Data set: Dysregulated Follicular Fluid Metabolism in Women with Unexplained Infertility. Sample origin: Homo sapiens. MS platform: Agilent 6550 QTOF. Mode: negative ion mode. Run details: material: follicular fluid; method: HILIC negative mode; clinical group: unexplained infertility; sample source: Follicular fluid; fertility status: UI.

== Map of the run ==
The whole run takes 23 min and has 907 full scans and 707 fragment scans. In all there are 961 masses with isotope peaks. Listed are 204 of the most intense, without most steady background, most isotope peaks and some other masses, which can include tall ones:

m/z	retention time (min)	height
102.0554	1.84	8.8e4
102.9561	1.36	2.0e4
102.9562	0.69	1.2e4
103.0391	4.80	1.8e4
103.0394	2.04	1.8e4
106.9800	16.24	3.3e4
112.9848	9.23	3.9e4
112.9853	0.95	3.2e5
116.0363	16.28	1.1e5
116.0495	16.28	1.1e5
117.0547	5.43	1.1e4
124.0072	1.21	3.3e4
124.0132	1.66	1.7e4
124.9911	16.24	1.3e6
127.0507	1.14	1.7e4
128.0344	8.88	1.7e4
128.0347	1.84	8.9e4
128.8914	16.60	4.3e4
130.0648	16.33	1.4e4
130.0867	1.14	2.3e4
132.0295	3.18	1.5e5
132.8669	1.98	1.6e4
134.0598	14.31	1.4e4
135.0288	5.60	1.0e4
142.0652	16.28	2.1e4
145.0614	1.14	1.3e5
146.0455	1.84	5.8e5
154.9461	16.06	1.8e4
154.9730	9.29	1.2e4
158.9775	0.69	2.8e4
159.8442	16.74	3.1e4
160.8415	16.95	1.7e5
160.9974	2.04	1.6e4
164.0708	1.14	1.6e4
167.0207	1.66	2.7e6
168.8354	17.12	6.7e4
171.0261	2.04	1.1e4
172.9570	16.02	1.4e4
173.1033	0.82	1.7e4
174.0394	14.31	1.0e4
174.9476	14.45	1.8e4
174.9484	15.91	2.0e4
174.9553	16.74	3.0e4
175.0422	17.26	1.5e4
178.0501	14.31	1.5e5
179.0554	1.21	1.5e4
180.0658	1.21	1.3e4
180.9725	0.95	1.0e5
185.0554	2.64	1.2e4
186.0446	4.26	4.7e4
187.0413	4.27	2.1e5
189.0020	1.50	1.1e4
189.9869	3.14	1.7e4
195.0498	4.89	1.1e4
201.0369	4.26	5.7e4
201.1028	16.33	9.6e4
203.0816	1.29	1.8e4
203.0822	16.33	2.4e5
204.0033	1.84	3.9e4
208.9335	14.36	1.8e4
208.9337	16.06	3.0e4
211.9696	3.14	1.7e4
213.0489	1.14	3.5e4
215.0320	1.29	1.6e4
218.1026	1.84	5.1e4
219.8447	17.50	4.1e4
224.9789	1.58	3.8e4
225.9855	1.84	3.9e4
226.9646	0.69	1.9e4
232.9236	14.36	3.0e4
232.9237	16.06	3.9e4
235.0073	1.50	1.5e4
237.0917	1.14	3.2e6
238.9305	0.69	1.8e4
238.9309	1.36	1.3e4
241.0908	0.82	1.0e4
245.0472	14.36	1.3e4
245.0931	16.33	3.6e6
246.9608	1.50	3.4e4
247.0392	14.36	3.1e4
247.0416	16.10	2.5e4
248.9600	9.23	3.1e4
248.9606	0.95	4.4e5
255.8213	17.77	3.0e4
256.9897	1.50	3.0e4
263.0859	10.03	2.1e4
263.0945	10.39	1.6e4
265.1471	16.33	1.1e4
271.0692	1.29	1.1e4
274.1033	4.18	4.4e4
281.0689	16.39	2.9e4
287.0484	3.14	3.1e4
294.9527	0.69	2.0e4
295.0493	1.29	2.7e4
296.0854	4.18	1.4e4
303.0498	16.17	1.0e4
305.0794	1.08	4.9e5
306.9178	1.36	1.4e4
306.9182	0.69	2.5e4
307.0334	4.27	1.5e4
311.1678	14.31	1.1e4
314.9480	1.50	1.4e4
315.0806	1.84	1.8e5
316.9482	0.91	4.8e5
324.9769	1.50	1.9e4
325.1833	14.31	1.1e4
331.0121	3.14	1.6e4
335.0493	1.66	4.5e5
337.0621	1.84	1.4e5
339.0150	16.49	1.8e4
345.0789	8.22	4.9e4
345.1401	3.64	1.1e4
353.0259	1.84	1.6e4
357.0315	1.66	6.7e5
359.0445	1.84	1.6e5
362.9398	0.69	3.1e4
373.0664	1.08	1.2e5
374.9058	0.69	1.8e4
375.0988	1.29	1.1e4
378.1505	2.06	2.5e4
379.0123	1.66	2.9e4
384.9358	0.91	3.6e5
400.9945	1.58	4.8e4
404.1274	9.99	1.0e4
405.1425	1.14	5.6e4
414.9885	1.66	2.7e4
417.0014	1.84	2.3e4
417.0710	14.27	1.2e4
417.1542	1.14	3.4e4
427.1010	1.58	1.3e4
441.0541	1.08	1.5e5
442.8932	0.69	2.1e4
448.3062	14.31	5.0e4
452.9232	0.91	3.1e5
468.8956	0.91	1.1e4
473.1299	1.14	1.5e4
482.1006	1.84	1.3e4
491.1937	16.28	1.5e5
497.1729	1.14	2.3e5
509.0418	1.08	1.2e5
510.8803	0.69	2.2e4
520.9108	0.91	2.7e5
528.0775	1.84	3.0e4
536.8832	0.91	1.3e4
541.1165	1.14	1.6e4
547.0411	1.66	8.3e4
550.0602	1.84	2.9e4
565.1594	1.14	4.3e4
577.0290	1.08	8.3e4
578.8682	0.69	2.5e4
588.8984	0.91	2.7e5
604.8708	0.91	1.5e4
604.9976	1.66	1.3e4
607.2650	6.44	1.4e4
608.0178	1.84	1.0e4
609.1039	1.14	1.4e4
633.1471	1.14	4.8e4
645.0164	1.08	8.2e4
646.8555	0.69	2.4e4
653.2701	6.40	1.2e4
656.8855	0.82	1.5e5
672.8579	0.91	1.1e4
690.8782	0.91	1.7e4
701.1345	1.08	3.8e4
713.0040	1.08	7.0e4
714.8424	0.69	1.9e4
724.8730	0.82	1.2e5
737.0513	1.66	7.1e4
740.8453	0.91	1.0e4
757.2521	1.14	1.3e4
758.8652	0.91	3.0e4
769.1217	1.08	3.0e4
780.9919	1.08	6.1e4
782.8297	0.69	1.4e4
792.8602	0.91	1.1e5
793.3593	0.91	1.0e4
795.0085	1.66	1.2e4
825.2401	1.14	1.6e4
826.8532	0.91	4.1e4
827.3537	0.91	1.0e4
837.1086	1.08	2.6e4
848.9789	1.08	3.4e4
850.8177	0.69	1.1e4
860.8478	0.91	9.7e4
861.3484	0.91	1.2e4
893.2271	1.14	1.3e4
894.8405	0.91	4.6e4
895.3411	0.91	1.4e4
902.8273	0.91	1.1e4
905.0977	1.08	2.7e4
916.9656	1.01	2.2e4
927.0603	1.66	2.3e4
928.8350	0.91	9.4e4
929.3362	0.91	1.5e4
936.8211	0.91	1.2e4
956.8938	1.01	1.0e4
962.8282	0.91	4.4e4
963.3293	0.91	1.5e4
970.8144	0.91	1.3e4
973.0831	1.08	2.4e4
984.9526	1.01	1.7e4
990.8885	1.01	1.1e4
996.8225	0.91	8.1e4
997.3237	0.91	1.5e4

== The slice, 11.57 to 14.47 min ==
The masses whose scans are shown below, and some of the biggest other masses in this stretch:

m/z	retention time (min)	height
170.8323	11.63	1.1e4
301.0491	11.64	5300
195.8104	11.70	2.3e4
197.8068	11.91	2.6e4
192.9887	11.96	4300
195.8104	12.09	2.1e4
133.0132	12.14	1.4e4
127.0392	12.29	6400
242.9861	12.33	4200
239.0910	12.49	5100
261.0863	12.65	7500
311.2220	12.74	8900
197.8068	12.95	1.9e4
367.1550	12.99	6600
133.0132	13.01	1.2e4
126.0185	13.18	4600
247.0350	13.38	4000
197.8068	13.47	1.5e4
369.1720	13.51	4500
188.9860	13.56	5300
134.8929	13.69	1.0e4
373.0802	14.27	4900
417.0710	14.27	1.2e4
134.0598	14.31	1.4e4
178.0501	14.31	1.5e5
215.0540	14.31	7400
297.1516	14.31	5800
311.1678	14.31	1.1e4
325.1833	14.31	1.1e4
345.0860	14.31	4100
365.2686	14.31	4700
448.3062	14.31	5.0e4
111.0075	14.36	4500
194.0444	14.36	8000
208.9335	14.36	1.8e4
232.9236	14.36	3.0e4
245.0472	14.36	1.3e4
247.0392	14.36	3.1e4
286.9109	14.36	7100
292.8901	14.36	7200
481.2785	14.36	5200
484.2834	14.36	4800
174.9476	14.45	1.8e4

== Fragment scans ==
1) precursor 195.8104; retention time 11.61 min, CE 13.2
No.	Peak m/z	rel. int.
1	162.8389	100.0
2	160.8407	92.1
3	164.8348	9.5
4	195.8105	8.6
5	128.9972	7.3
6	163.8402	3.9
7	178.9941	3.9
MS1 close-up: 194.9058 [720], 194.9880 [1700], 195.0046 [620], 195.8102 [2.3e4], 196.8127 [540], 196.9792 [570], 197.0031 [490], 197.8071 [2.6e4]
Likely inorganic or metal-containing ion. (p = 0.80)

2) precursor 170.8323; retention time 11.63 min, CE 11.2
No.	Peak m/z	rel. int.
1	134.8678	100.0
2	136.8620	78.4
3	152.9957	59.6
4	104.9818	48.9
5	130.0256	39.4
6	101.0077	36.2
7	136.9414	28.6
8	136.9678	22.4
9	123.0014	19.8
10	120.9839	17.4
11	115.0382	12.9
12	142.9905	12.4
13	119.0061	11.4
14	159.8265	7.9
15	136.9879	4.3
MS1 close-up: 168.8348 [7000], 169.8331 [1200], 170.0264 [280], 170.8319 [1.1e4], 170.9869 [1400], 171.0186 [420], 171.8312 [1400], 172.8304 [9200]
Likely inorganic or metal-containing ion. A better scan would help confirm this. (p = 0.78)

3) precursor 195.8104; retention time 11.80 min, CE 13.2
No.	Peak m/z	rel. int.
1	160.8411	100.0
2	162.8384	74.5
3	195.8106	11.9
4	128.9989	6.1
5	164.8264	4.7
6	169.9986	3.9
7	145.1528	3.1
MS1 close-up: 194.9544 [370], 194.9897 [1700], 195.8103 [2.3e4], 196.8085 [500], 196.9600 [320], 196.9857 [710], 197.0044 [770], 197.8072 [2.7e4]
Likely inorganic or metal-containing ion. (p = 0.80)

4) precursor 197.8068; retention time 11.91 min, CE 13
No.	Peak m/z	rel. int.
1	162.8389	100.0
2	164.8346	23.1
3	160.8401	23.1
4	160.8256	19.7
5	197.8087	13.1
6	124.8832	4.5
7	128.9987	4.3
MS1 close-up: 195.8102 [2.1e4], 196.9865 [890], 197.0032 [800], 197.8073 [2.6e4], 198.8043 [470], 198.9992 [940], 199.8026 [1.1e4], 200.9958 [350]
Likely inorganic or metal-containing ion. (p = 0.80)

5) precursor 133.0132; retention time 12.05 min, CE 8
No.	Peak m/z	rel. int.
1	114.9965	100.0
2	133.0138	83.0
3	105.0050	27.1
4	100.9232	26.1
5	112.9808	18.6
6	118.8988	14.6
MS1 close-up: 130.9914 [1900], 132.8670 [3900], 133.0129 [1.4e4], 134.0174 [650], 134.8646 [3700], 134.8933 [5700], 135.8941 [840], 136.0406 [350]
Best ion formula, uncertain: C4H5O5-. Much of the strong signal is not assigned to this ion.

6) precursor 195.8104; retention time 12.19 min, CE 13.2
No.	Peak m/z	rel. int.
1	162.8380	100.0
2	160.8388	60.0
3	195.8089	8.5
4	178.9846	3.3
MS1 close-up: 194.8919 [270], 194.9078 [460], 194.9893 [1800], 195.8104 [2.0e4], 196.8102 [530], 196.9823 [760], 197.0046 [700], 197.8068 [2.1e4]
Likely inorganic or metal-containing ion. (p = 0.80)

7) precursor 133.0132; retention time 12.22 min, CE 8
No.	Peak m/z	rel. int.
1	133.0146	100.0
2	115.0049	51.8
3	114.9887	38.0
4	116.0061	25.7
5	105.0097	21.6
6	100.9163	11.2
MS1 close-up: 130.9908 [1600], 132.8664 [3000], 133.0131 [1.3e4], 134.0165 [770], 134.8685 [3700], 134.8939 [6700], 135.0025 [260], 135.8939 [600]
The ion is C4H5O5-. A better scan would help confirm this.

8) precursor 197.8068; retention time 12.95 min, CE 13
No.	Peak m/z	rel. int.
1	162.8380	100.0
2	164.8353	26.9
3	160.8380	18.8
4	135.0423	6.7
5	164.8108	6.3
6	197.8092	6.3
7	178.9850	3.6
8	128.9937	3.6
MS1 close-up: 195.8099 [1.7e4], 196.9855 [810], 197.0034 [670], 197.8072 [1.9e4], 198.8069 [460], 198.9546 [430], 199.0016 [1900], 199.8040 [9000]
Likely inorganic or metal-containing ion. (p = 0.80)

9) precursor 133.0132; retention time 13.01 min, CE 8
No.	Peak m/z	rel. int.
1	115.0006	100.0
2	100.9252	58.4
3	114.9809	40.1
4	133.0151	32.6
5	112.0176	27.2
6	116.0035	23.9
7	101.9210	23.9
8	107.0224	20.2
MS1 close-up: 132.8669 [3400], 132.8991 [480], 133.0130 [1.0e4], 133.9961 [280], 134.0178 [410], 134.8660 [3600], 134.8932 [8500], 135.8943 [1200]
The ion is C4H5O5-. A better scan would help confirm this.

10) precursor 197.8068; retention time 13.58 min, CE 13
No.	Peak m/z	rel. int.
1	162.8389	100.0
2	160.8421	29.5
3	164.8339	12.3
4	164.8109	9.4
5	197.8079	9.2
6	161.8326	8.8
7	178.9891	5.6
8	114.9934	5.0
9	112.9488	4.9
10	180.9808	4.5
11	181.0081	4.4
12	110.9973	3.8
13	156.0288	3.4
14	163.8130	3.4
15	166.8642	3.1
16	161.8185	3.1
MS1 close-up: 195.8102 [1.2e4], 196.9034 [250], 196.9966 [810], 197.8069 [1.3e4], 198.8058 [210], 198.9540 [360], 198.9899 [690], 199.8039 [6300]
Likely inorganic or metal-containing ion. (p = 0.80)

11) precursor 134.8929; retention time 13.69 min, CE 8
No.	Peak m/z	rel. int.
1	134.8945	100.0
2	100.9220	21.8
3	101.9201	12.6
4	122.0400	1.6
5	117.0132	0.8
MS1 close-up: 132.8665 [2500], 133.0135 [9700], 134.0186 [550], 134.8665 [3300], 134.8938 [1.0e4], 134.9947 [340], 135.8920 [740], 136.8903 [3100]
Likely inorganic or metal-containing ion. A better scan would help confirm this. (p = 0.78)

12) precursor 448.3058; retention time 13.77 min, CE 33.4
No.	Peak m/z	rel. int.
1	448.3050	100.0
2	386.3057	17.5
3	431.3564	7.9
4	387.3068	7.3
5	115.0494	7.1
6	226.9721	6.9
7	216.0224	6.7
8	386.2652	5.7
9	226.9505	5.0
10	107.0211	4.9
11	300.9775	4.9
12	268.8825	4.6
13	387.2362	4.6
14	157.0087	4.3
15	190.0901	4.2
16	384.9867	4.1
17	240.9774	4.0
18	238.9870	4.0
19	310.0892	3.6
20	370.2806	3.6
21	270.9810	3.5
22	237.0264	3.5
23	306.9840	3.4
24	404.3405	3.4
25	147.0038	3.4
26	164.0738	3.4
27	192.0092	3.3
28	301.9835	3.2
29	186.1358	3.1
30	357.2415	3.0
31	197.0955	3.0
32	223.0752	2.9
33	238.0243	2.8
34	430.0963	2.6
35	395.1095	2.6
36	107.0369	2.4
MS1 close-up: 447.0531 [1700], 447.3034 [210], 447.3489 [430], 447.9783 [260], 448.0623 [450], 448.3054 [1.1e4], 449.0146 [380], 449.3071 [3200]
Losses from the precursor: C3H9NO2 to 357.2415.

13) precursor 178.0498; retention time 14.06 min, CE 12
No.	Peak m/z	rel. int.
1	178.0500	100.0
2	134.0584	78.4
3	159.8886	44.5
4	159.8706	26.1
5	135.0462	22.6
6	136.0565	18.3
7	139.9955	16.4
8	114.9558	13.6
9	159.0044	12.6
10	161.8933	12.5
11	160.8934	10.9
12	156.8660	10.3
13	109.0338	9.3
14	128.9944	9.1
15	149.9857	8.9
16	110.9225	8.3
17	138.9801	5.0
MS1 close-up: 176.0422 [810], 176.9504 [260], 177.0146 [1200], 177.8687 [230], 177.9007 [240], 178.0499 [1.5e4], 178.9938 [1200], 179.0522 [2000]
Likely formula C9H9NO3 ([M-H]-, ion C9H8NO3-).

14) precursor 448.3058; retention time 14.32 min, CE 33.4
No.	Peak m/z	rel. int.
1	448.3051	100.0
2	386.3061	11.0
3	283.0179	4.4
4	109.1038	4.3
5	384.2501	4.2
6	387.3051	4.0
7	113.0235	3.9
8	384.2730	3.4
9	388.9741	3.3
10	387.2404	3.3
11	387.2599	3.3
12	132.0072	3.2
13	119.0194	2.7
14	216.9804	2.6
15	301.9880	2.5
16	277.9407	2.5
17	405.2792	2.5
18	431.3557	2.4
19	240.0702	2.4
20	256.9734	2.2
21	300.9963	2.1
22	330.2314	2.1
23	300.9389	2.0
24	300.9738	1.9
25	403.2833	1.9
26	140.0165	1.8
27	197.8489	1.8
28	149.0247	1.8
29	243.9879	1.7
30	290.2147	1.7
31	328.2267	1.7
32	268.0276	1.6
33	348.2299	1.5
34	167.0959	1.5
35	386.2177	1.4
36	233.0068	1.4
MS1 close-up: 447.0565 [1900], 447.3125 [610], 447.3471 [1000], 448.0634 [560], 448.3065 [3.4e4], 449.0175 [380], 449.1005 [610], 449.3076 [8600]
Best ion formula, uncertain: C26H42NO5-. A better scan would help confirm this.

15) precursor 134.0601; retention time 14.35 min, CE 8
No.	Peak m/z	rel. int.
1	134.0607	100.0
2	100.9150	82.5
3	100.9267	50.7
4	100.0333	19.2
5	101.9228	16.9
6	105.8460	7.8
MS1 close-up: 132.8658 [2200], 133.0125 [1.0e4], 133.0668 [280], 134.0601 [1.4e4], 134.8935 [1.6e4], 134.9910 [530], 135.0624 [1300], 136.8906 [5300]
Best ion formula, uncertain: C8H8NO-. Much of the strong signal is not assigned to this ion.

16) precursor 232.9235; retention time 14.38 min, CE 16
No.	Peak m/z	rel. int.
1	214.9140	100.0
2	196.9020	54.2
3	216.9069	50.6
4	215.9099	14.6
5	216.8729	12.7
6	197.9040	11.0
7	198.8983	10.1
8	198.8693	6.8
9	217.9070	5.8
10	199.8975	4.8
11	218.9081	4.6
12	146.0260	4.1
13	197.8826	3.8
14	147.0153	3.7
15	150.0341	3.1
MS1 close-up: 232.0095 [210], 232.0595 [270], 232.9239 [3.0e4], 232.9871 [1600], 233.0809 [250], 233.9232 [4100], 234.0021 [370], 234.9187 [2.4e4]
Likely inorganic or metal-containing ion. (p = 0.80)

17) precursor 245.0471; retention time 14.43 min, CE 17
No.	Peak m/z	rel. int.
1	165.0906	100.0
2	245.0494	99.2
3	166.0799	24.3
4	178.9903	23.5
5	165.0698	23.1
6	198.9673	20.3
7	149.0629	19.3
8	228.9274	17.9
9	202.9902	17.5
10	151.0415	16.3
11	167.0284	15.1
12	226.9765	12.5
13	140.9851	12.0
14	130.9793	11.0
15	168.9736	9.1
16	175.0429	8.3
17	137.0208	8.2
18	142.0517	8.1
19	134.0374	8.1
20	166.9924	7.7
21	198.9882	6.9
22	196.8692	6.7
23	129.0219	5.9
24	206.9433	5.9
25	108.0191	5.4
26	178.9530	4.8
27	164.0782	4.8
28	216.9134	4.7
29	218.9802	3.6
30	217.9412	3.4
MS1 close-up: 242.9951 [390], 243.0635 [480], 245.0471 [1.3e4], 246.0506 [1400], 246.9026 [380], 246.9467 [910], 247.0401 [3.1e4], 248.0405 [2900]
Tentative formulas, best first: C10H13O5S-, score 0.16. Losses from the precursor: SO3 to 165.0906.

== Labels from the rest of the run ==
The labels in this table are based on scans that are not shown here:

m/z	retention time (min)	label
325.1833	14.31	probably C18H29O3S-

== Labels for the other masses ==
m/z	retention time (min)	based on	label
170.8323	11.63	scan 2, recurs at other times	probably an inorganic or metal-containing ion (perhaps background, or a peak's tail)
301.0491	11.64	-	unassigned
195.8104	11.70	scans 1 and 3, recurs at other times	probably an inorganic or metal-containing ion (perhaps background, or a peak's tail)
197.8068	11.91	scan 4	probably an inorganic or metal-containing ion
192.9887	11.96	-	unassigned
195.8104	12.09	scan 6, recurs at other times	probably an inorganic or metal-containing ion (perhaps background, or a peak's tail)
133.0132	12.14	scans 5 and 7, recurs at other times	tentatively C4H5O5- (the spectrum may be mixed) (perhaps background, or a peak's tail)
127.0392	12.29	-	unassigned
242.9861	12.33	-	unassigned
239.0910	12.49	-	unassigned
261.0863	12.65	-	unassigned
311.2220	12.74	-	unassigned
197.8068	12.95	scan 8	probably an inorganic or metal-containing ion
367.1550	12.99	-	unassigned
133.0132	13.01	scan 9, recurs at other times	probably C4H5O5- (perhaps background, or a peak's tail)
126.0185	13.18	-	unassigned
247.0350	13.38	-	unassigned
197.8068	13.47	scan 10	probably an inorganic or metal-containing ion
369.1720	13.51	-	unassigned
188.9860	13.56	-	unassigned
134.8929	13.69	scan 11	probably an inorganic or metal-containing ion
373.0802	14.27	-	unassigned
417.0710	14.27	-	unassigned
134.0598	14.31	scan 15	tentatively C8H8NO- (the spectrum may be mixed)
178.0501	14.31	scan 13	probably C9H9NO3 [M-H]-
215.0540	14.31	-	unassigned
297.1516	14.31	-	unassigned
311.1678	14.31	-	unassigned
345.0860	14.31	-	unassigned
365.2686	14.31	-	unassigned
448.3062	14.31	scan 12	unassigned
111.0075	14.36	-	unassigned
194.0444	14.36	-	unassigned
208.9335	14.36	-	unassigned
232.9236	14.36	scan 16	probably an inorganic or metal-containing ion
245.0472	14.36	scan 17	unassigned
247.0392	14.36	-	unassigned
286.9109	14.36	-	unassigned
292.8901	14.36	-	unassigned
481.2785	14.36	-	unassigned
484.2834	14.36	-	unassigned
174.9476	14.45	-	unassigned